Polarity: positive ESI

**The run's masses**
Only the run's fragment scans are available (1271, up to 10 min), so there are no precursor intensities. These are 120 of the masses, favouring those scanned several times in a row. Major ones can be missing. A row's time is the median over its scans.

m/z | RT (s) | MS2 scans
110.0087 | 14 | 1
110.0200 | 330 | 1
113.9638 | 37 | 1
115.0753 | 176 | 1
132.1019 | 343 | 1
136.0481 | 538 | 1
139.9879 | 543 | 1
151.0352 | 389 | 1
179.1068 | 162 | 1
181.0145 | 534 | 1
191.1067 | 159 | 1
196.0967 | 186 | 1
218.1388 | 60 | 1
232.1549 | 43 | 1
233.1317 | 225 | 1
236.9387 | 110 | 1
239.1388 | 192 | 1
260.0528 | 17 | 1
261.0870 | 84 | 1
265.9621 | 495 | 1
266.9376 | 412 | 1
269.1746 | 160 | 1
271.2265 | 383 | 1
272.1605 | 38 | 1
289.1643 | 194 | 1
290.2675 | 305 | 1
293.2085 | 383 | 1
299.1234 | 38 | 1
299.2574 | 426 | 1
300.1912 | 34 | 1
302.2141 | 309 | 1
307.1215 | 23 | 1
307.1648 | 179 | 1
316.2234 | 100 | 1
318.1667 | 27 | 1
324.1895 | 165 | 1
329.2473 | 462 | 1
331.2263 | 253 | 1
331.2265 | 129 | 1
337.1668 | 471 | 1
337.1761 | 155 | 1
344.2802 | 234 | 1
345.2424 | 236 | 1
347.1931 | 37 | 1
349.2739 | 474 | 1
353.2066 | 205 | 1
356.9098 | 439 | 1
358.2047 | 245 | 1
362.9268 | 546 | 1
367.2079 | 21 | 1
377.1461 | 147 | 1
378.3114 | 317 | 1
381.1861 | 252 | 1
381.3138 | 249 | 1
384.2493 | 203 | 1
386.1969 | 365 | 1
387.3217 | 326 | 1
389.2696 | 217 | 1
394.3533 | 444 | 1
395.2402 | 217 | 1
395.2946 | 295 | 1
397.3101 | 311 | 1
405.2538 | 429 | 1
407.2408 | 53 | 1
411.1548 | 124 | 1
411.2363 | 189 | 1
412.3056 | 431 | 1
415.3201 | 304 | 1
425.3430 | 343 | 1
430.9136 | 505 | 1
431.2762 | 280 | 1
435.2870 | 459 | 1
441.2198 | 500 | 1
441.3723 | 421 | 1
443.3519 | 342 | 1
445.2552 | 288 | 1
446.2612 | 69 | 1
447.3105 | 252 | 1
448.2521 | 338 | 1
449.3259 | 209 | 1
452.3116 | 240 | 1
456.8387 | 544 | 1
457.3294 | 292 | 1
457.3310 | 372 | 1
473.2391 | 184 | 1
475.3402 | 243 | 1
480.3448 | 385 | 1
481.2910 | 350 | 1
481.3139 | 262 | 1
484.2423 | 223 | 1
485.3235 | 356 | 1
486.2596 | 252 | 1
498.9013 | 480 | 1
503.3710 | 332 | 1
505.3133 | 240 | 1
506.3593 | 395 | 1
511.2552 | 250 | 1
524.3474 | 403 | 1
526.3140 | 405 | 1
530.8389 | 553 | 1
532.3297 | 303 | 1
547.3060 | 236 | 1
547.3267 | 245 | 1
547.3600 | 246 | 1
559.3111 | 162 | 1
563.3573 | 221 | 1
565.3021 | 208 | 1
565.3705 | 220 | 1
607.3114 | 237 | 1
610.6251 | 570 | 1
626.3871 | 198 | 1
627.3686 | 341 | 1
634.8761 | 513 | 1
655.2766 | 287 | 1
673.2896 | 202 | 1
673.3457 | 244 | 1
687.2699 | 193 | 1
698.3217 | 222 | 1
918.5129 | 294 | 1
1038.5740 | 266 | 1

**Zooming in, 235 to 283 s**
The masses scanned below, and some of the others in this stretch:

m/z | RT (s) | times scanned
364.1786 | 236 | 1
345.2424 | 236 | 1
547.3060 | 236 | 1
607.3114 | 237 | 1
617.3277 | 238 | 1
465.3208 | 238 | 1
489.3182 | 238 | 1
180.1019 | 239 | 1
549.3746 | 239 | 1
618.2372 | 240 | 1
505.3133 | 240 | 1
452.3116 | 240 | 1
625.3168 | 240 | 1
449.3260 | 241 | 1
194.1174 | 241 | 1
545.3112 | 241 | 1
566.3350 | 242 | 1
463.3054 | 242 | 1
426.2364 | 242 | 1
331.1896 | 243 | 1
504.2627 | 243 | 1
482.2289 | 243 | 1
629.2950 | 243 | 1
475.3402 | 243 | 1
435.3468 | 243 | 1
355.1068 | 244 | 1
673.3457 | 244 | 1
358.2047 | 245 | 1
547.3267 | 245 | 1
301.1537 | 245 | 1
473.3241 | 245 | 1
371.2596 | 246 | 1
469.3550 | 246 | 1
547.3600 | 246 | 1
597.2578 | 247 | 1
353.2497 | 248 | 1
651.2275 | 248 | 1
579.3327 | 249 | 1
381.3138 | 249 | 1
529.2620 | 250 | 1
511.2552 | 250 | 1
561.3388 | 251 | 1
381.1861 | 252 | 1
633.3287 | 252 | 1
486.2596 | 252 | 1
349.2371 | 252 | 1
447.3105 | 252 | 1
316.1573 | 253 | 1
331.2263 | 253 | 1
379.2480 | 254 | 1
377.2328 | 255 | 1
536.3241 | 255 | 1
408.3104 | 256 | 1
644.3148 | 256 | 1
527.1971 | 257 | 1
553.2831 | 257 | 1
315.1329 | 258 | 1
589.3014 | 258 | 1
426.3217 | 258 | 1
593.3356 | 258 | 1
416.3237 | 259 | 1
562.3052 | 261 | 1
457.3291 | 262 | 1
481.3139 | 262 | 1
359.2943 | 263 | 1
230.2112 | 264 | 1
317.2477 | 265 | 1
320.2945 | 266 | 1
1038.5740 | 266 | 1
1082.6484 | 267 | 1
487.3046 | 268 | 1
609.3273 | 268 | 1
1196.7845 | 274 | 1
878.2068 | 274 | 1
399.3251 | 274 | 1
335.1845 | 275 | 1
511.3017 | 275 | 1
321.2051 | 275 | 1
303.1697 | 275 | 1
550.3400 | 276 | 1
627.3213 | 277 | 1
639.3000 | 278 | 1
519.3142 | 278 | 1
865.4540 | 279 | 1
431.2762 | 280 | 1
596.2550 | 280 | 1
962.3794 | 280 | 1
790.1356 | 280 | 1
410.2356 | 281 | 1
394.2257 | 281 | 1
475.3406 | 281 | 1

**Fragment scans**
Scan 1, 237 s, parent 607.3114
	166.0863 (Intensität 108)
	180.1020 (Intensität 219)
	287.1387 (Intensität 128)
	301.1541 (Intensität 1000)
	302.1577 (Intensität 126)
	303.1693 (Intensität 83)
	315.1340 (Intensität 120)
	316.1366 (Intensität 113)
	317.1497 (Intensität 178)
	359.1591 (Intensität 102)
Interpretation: Ion C33H43N4O7+, likely [M+H]+ of C33H42N4O7; structure open. (p = 0.71). Likely class: Tetrapyrroles and derivatives.
Peak formulas, by exact mass: 359.1591 C19H23N2O5+; 317.1497 C17H21N2O4+; 316.1366 C12H20N4O6+•; 315.1340 C17H19N2O4+; 303.1693 C17H23N2O3+; 301.1541 C17H21N2O3+; 287.1387 C16H19N2O3+; 180.1020 C10H14NO2+; 166.0863 C9H12NO2+

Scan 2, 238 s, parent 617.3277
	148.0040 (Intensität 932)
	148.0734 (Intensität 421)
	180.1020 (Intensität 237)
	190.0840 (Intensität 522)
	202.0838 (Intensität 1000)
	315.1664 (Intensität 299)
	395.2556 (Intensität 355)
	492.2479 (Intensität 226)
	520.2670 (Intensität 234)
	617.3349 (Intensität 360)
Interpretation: Not annotated.

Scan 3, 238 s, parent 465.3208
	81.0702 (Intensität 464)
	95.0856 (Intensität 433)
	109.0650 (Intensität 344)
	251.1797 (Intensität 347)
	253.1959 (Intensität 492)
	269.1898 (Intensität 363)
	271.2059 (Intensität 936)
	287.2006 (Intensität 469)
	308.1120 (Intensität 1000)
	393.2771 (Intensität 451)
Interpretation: Ion formula probably C27H45O6+. (p = 0.74).
Peak formulas, by exact mass: 287.2006 C19H27O2+ (C8H18O4 lost); 271.2059 C19H27O+ (C8H18O5 lost); 253.1959 C19H25+; 251.1797 C19H23+; 109.0650 C7H9O+; 95.0856 C7H11+; 81.0702 C6H9+

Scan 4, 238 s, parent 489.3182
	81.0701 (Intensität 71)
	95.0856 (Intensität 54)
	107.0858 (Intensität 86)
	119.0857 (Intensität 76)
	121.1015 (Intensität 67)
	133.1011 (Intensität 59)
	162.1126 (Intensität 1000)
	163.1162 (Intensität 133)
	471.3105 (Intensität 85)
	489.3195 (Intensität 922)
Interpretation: Ion formula probably C27H46NaO6+. A better scan would help confirm this. Some main peaks are unassigned, so the spectrum may be mixed.

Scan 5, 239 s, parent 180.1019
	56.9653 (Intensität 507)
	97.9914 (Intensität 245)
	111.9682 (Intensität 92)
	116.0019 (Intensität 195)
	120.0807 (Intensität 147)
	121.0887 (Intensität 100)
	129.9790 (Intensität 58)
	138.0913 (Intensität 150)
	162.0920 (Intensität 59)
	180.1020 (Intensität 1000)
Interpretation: Composition C10H14NO2+; not identified further.

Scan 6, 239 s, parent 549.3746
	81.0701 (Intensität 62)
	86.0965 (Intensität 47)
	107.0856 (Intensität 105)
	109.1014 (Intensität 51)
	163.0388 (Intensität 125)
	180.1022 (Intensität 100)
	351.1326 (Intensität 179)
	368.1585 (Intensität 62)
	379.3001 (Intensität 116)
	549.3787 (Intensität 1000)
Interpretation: Small ions: 109.1014 C8H13+, 107.0856 C8H11+, 86.0965 C5H12N+, 81.0701 C6H9+. Commonly read as 86.0965 (leucine or isoleucine immonium), though other structures fit.

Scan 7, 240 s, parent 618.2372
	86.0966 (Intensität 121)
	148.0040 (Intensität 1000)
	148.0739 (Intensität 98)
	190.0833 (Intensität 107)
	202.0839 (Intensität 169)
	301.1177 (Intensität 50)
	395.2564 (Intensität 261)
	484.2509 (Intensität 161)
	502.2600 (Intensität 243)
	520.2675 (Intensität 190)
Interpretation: Tentatively 3-Sulfocholyltaurine, CC(CCC(=O)NCCS(=O)(=O)O)C1CCC2C3C(O)CC4CC(OS(=O)(=O)O)CCC4(C)C3CC(O)C12C or a related isomer (C26H45NO10S2, [M+Na]+). (p = 0.51). Likely class: Steroids and steroid derivatives.
Peak formulas, by exact mass: 502.2600 C25H42O8S+•; 202.0839 C10H13NNaO2+; 190.0833 C9H13NNaO2+; 148.0739 C7H11NNaO+; 86.0966 C5H12N+
Structure candidates for C26H45NO10S2 [M+Na]+, most likely first: 13% 3-Sulfocholyltaurine, CC(CCC(=O)NCCS(=O)(=O)O)C1CCC2C3C(O)CC4CC(OS(=O)(=O)O)CCC4(C)C3CC(O)C12C; 9% CC(CCC(=O)NCCS(=O)(=O)O)C1CCC2C3C(OS(=O)(=O)O)CC4CC(O)CCC4(C)C3CC(O)C12C; 7% CC(CCC(=O)NCCS(=O)(=O)O)C1CCC2C3C(OS(=O)(=O)O)C(O)C4CC(O)CCC4(C)C3CCC12C; 71% not listed

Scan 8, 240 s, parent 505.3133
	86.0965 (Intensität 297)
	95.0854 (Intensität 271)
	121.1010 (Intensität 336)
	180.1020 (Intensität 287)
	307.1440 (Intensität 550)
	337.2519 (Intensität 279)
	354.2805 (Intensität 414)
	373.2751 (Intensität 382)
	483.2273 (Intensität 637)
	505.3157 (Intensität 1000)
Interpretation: Small ions: 121.1010 C9H13+, 95.0854 C7H11+, 86.0965 C5H12N+. Commonly read as 86.0965 (leucine or isoleucine immonium), though other structures fit.

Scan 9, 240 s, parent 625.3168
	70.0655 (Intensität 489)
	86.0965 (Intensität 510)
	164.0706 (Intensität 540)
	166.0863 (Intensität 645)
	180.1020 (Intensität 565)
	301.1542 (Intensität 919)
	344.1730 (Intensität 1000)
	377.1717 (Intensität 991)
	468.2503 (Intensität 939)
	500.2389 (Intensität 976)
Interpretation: Small ions: 86.0965 C5H12N+, 70.0655 C4H8N+. Commonly read as 86.0965 (leucine or isoleucine immonium), 70.0655 (proline immonium), though other structures fit.

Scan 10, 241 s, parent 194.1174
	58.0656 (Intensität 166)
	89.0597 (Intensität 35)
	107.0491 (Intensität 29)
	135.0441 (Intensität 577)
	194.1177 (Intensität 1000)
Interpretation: Tentatively (4-carboxyphenyl)methyl-trimethylazanium, C[N+](C)(C)Cc1ccc(C(=O)O)cc1 (C11H16NO2, [M]+). (p = 0.57).
Peak formulas, by exact mass: 194.1177 C11H16NO2+ (precursor); 135.0441 C8H7O2+ (C3H9N lost); 107.0491 C7H7O+ (C4H9NO lost); 58.0656 C3H8N+ (C8H8O2 lost)
Structure candidates for C11H16NO2 [M]+, most likely first: 57% (4-carboxyphenyl)methyl-trimethylazanium, C[N+](C)(C)Cc1ccc(C(=O)O)cc1; 6% (3-carboxyphenyl)methyl-trimethylazanium, C[N+](C)(C)Cc1cccc(C(=O)O)c1; 37% not listed

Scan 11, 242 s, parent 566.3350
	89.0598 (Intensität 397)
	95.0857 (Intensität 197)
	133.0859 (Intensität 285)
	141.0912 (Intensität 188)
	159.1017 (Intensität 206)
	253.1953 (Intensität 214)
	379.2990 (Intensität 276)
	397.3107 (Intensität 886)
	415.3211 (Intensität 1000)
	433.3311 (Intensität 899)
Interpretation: Ion formula probably C27H52NO9S+.

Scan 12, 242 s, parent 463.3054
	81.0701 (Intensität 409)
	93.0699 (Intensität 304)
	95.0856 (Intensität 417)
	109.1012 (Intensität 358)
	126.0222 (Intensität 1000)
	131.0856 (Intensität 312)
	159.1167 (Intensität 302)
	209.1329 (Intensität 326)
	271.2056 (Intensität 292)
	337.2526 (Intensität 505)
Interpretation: Ion formula probably C27H43O6+. This ion alone may not settle the call. (p = 0.90).
Peak formulas, by exact mass: 337.2526 C24H33O+; 271.2056 C19H27O+ (C8H16O5 lost); 209.1329 C16H17+; 159.1167 C12H15+; 131.0856 C10H11+; 109.1012 C8H13+; 95.0856 C7H11+; 93.0699 C7H9+; 81.0701 C6H9+

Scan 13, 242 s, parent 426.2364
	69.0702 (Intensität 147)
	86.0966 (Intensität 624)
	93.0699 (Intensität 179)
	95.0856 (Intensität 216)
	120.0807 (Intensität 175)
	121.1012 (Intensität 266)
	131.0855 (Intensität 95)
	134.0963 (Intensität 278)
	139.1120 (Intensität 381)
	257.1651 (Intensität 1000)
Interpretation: Small ions: 139.1120 C9H15O+, 134.0963 C9H12N+, 131.0855 C10H11+, 121.1012 C9H13+, 120.0807 C8H10N+, 95.0856 C7H11+, 93.0699 C7H9+, 86.0966 C5H12N+, 69.0702 C5H9+. Commonly read as 120.0807 (phenylalanine immonium), 86.0966 (leucine or isoleucine immonium), though other structures fit. Formula candidates: C22H33N3NaO4+ 0.08.

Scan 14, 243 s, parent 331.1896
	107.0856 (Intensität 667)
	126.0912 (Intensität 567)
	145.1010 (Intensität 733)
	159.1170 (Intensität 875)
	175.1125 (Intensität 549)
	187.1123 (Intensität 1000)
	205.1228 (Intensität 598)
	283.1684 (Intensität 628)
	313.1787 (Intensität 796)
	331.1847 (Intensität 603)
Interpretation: Losses from the precursor: H2O to 313.1787. Small ions: 159.1170 C12H15+, 145.1010 C11H13+, 126.0912 C7H12NO+, 107.0856 C8H11+.

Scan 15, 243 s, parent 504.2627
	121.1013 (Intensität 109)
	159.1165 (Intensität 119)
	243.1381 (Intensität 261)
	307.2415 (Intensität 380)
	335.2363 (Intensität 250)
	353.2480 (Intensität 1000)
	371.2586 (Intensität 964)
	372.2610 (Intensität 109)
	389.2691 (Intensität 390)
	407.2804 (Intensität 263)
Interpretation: Ion C24H42NO8S+, likely [M+NH4]+ of C24H38O8S; structure open.

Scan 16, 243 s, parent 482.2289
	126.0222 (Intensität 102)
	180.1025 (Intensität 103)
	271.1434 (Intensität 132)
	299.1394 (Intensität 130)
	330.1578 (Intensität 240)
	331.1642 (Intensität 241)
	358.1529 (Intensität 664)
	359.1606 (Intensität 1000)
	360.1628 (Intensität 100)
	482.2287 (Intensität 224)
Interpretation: Ion C26H32N3O6+, likely [M+H]+ of C26H31N3O6; structure open. (p = 0.77). Likely class: Tetrapyrroles and derivatives.
Peak formulas, by exact mass: 482.2287 C26H32N3O6+ (precursor); 359.1606 C19H23N2O5+ (C7H9NO lost); 358.1529 C19H22N2O5+•; 331.1642 C18H23N2O4+ (C8H9NO2 lost); 330.1578 C18H22N2O4+•; 299.1394 C17H19N2O3+ (C9H13NO3 lost); 271.1434 C16H19N2O2+; 180.1025 C10H14NO2+

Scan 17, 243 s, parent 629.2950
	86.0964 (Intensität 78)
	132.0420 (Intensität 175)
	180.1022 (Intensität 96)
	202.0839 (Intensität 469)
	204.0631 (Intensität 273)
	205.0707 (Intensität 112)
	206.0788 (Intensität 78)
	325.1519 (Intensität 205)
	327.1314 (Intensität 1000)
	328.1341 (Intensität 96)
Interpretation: Ion C33H42N4NaO7+, likely [M+Na]+ of C33H42N4O7; structure open. (p = 0.71). Likely class: Tetrapyrroles and derivatives.
Peak formulas, by exact mass: 206.0788 C9H13NNaO3+; 204.0631 C9H11NNaO3+; 202.0839 C10H13NNaO2+; 180.1022 C10H14NO2+; 132.0420 C6H7NNaO+; 86.0964 C5H12N+

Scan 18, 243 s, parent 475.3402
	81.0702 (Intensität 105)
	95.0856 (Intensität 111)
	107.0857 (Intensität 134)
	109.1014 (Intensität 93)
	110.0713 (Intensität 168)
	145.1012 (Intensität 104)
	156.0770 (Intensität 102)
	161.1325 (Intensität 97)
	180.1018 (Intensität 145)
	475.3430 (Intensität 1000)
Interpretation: Small ions: 161.1325 C12H17+, 156.0770 C6H10N3O2+, 145.1012 C11H13+, 110.0713 C5H8N3+, 109.1014 C8H13+, 107.0857 C8H11+, 95.0856 C7H11+, 81.0702 C6H9+. Commonly read as 110.0713 (histidine immonium), though other structures fit.

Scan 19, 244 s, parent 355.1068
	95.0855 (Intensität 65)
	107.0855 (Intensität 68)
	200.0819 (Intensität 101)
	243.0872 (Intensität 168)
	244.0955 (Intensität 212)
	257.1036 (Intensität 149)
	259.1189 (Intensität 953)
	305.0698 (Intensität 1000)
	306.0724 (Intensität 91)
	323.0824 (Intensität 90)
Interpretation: Ion C14H19N4O5S+, likely [M+H]+ of C14H18N4O5S; structure open. (p = 0.83).
Peak formulas, by exact mass: 323.0824 C13H15N4O4S+ (CH4O lost); 305.0698 C13H13N4O3S+; 259.1189 C13H15N4O2+ (CH4O3S lost); 257.1036 C13H13N4O2+; 244.0955 C12H12N4O2+•; 243.0872 C12H11N4O2+; 200.0819 C11H10N3O+ (C3H9NO4S lost); 107.0855 C8H11+; 95.0855 C7H11+

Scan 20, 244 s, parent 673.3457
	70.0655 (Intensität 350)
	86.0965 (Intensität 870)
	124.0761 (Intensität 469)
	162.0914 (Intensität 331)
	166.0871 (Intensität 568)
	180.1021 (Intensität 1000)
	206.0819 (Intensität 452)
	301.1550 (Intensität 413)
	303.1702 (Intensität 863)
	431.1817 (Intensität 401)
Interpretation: Small ions: 166.0871 C9H12NO2+, 124.0761 C7H10NO+, 86.0965 C5H12N+, 70.0655 C4H8N+. Commonly read as 86.0965 (leucine or isoleucine immonium), 70.0655 (proline immonium), though other structures fit.

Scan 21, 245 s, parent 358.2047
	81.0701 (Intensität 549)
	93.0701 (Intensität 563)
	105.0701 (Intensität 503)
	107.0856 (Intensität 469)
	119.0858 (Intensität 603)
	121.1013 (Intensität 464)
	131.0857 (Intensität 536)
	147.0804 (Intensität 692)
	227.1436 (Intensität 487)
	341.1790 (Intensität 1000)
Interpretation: Losses from the precursor: NH3 to 341.1790. Formula candidates: C18H32NO4S+ 0.75; C21H29ClN3+ 0.25. If C18H32NO4S+: fragments: 341.1790 C18H29O4S+, 227.1436 C16H19O+, 147.0804 C10H11O+, 131.0857 C10H11+, 121.1013 C9H13+, 119.0858 C9H11+, 107.0856 C8H11+, 105.0701 C8H9+, 93.0701 C7H9+, 81.0701 C6H9+.

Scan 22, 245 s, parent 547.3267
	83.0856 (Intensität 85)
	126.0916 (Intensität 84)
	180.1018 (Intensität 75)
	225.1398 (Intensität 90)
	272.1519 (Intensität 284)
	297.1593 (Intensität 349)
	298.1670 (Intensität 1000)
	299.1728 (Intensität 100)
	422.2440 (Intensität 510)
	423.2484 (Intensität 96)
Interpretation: Small ions: 126.0916 C7H12NO+, 83.0856 C6H11+.

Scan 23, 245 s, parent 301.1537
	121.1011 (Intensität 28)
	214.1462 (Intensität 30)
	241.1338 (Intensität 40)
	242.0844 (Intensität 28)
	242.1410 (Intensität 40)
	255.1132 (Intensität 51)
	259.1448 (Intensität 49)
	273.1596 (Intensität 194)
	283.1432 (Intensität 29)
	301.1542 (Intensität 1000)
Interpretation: Losses from the precursor: H2O to 283.1432, CO to 273.1596, C2H4O2 to 241.1338. Formula candidates: C17H21N2O3+ 0.83. Top candidate: [M+H]+ of C17H20N2O3. If C17H21N2O3+: peaks explained: 283.1432 C17H19N2O2+, 273.1596 C16H21N2O2+, 259.1448 C15H19N2O2+, 255.1132 C15H15N2O2+, 241.1338 C15H17N2O+, 121.1011 C9H13+.

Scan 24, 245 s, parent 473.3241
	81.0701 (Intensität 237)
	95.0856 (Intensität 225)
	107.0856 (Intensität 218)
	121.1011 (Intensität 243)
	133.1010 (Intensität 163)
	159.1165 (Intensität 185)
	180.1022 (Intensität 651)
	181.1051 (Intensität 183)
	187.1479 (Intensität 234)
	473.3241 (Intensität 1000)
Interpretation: Ion C27H46NaO5+, likely [M+Na]+ of C27H46O5; structure open. (p = 0.86).
Peak formulas, by exact mass: 473.3241 C27H46NaO5+ (precursor); 187.1479 C14H19+; 159.1165 C12H15+; 133.1010 C10H13+; 121.1011 C9H13+; 107.0856 C8H11+; 95.0856 C7H11+; 81.0701 C6H9+

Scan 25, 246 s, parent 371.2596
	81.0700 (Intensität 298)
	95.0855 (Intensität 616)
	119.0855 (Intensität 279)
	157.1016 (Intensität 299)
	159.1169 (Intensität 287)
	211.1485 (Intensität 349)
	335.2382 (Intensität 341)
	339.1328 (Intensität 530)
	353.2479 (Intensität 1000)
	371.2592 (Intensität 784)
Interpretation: Losses from the precursor: 2 H2O to 335.2382. Small ions: 159.1169 C12H15+, 157.1016 C12H13+, 119.0855 C9H11+, 95.0855 C7H11+, 81.0700 C6H9+.

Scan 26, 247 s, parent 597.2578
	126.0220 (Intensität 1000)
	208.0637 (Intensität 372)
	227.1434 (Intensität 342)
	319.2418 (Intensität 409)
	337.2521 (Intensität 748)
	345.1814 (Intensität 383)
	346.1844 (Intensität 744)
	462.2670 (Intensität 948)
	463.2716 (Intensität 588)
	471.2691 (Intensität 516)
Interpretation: Tentatively 3-Sulfocholyltaurine, CC(CCC(=O)NCCS(=O)(=O)O)C1CCC2C3C(O)CC4CC(OS(=O)(=O)O)CCC4(C)C3CC(O)C12C or a related isomer (C26H45NO10S2, [M+H]+). The selected precursor is its M+1 isotope peak. (p = 0.51)

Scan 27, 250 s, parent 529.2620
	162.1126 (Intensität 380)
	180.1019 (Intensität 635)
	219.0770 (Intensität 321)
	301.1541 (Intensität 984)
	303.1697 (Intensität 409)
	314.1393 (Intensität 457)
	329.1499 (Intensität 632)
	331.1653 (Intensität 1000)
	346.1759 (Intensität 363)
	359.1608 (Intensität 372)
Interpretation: Small ions: 162.1126 C7H16NO3+.

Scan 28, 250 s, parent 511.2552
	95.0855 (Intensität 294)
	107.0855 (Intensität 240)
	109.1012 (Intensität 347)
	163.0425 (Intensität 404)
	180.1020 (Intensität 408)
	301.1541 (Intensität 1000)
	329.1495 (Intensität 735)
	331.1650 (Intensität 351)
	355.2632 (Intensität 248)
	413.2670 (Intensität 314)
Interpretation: Ion formula probably C26H39O10+. A better scan would help confirm this. Some main peaks are unassigned, so the spectrum may be mixed.

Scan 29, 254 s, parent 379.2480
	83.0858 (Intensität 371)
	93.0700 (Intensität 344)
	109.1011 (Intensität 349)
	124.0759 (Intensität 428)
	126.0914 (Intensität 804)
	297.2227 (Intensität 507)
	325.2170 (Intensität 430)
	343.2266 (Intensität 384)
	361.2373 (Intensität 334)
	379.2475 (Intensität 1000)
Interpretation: Ion C22H35O5+, likely [M+H]+ of C22H34O5; structure open. (p = 0.88). Likely class: Steroids and steroid derivatives. A better scan would help confirm this.
Peak formulas, by exact mass: 379.2475 C22H35O5+ (precursor); 361.2373 C22H33O4+ (H2O lost); 343.2266 C22H31O3+ (2 H2O lost); 325.2170 C22H29O2+ (3 H2O lost); 297.2227 C21H29O+; 109.1011 C8H13+; 93.0700 C7H9+; 83.0858 C6H11+

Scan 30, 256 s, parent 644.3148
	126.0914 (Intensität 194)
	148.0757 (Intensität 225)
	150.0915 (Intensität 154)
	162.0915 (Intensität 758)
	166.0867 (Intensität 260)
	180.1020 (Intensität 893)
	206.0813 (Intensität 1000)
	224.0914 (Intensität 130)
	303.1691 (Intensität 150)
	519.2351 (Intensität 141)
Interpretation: Small ions: 166.0867 C9H12NO2+, 150.0915 C9H12NO+, 126.0914 C7H12NO+.

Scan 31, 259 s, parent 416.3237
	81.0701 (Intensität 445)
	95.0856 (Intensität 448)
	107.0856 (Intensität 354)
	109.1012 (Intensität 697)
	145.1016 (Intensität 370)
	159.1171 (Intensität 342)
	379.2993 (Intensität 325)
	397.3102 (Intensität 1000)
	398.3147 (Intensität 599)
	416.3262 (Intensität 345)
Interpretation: Losses from the precursor: H2O to 398.3147. Small ions: 159.1171 C12H15+, 145.1016 C11H13+, 109.1012 C8H13+, 107.0856 C8H11+, 95.0856 C7H11+, 81.0701 C6H9+.

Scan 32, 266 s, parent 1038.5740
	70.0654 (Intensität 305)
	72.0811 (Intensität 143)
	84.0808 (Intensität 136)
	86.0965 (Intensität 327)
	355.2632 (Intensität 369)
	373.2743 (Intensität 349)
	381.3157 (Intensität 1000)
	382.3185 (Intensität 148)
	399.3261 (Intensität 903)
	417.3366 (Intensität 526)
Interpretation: Small ions: 86.0965 C5H12N+, 84.0808 C5H10N+, 72.0811 C4H10N+, 70.0654 C4H8N+. Commonly read as 86.0965 (leucine or isoleucine immonium), 70.0654 (proline immonium), though other structures fit.

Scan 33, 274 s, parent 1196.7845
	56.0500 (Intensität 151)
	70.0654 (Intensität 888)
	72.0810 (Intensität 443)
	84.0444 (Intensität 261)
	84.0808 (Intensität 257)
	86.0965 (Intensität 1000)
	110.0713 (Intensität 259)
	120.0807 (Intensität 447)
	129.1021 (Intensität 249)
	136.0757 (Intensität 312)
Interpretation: Small ions: 136.0757 C8H10NO+, 120.0807 C8H10N+, 110.0713 C5H8N3+, 86.0965 C5H12N+, 84.0808 C5H10N+, 84.0444 C4H6NO+, 72.0810 C4H10N+, 70.0654 C4H8N+, 56.0500 C3H6N+. Commonly read as 136.0757 (tyrosine immonium), 120.0807 (phenylalanine immonium), 110.0713 (histidine immonium), though other structures fit.

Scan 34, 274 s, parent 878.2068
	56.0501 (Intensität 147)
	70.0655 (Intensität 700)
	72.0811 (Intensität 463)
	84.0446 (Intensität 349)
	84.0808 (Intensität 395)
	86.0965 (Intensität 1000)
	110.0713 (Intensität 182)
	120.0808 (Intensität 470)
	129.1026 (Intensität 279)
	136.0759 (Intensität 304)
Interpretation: Small ions: 136.0759 C8H10NO+, 129.1026 C6H13N2O+, 120.0808 C8H10N+, 110.0713 C5H8N3+, 86.0965 C5H12N+, 84.0808 C5H10N+, 84.0446 C4H6NO+, 72.0811 C4H10N+, 70.0655 C4H8N+, 56.0501 C3H6N+. Commonly read as 136.0759 (tyrosine immonium), 120.0808 (phenylalanine immonium), 110.0713 (histidine immonium), though other structures fit.

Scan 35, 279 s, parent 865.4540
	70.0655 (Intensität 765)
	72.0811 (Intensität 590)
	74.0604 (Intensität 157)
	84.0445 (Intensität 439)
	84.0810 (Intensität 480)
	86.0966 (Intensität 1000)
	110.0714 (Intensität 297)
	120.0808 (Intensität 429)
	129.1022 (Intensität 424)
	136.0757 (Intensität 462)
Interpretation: Small ions: 136.0757 C8H10NO+, 129.1022 C6H13N2O+, 120.0808 C8H10N+, 110.0714 C5H8N3+, 86.0966 C5H12N+, 84.0810 C5H10N+, 84.0445 C4H6NO+, 74.0604 C3H8NO+, 72.0811 C4H10N+, 70.0655 C4H8N+. Commonly read as 136.0757 (tyrosine immonium), 120.0808 (phenylalanine immonium), 110.0714 (histidine immonium), though other structures fit.

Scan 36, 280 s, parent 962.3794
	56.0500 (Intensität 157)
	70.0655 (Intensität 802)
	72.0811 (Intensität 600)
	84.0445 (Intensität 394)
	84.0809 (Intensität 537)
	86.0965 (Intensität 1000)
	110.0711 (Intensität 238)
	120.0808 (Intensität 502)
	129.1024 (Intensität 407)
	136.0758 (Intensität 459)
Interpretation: Small ions: 136.0758 C8H10NO+, 129.1024 C6H13N2O+, 120.0808 C8H10N+, 110.0711 C5H8N3+, 86.0965 C5H12N+, 84.0809 C5H10N+, 84.0445 C4H6NO+, 72.0811 C4H10N+, 70.0655 C4H8N+, 56.0500 C3H6N+. Commonly read as 136.0758 (tyrosine immonium), 120.0808 (phenylalanine immonium), 110.0711 (histidine immonium), though other structures fit.

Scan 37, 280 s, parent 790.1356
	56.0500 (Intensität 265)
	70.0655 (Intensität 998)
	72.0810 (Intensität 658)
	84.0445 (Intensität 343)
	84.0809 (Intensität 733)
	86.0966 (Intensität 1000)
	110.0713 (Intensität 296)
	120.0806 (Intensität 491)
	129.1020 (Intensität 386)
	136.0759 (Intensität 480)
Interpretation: Small ions: 136.0759 C8H10NO+, 120.0806 C8H10N+, 110.0713 C5H8N3+, 86.0966 C5H12N+, 84.0809 C5H10N+, 84.0445 C4H6NO+, 72.0810 C4H10N+, 70.0655 C4H8N+, 56.0500 C3H6N+. Commonly read as 136.0759 (tyrosine immonium), 120.0806 (phenylalanine immonium), 110.0713 (histidine immonium), though other structures fit.

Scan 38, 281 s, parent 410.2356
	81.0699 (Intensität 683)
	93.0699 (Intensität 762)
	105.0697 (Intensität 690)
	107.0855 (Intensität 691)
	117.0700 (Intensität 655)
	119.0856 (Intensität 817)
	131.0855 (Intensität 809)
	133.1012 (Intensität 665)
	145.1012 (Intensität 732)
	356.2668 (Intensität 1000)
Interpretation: Small ions: 145.1012 C11H13+, 133.1012 C10H13+, 131.0855 C10H11+, 119.0856 C9H11+, 117.0700 C9H9+, 107.0855 C8H11+, 105.0697 C8H9+, 93.0699 C7H9+, 81.0699 C6H9+.

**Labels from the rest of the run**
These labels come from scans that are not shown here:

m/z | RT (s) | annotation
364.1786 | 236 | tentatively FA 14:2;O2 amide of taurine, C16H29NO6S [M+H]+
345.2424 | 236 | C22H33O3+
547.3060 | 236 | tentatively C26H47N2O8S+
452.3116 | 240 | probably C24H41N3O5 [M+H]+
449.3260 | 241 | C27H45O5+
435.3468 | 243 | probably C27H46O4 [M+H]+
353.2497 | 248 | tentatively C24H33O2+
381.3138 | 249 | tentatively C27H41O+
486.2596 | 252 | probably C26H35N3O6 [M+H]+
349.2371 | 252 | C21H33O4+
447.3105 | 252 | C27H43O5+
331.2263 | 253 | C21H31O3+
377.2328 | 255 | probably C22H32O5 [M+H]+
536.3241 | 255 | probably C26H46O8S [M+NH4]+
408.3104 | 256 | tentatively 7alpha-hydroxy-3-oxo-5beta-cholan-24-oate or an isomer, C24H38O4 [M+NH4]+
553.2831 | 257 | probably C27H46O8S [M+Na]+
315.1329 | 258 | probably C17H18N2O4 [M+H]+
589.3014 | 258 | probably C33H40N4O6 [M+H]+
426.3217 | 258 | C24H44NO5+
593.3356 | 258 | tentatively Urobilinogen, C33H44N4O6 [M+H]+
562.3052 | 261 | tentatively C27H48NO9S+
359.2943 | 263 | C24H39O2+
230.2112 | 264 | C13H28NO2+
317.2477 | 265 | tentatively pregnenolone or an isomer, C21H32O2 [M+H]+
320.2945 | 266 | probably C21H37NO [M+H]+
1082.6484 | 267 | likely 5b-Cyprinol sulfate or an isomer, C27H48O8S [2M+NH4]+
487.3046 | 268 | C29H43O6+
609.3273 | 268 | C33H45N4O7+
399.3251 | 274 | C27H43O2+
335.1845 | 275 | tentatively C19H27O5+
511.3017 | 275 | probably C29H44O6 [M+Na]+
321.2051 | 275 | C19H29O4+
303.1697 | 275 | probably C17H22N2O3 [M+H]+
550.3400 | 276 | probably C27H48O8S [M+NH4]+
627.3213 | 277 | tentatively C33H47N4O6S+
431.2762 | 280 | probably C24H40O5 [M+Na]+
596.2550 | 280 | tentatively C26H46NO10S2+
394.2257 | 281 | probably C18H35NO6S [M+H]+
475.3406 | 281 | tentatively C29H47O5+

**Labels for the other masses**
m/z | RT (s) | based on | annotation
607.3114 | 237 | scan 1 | probably C33H42N4O7 [M+H]+
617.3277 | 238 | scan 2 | unassigned
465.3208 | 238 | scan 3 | tentatively C27H45O6+
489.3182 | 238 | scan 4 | tentatively C27H46NaO6+ (the spectrum may be mixed)
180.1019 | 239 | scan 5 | probably C10H14NO2+
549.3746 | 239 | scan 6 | unassigned
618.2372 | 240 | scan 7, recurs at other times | tentatively 3-Sulfocholyltaurine or an isomer, C26H45NO10S2 [M+Na]+ (perhaps background, or a peak's tail)
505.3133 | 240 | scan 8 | unassigned
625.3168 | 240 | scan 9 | unassigned
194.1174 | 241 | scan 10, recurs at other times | tentatively (4-carboxyphenyl)methyl-trimethylazanium, C11H16NO2 [M]+, usually a lab contaminant (perhaps background, or a peak's tail)
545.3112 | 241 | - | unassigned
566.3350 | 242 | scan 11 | tentatively C27H52NO9S+
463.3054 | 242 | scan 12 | tentatively C27H43O6+
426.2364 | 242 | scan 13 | unassigned
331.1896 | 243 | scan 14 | unassigned
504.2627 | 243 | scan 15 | probably C24H38O8S [M+NH4]+
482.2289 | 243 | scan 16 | probably C26H31N3O6 [M+H]+
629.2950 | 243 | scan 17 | probably C33H42N4O7 [M+Na]+
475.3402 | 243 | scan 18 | unassigned
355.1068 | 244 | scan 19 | probably C14H18N4O5S [M+H]+
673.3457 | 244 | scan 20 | unassigned
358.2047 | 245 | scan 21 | unassigned
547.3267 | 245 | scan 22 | unassigned
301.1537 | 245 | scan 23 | unassigned
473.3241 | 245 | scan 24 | probably C27H46O5 [M+Na]+
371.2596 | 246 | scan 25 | unassigned
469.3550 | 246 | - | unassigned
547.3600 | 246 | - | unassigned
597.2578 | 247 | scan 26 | perhaps an isotope peak of C26H46NO10S2+
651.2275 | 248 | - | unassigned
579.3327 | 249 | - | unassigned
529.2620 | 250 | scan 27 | unassigned
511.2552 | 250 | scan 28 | tentatively C26H39O10+ (the spectrum may be mixed)
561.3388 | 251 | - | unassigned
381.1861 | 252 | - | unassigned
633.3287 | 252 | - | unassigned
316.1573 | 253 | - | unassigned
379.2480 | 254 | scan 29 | probably C22H34O5 [M+H]+
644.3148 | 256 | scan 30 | unassigned
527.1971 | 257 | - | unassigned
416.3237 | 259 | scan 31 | unassigned
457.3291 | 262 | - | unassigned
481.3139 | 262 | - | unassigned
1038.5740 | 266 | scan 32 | unassigned
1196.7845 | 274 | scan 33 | unassigned
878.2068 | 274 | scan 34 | unassigned
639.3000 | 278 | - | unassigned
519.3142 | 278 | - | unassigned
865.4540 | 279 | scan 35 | unassigned
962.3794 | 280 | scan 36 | unassigned
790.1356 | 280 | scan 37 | unassigned
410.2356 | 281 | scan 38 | unassigned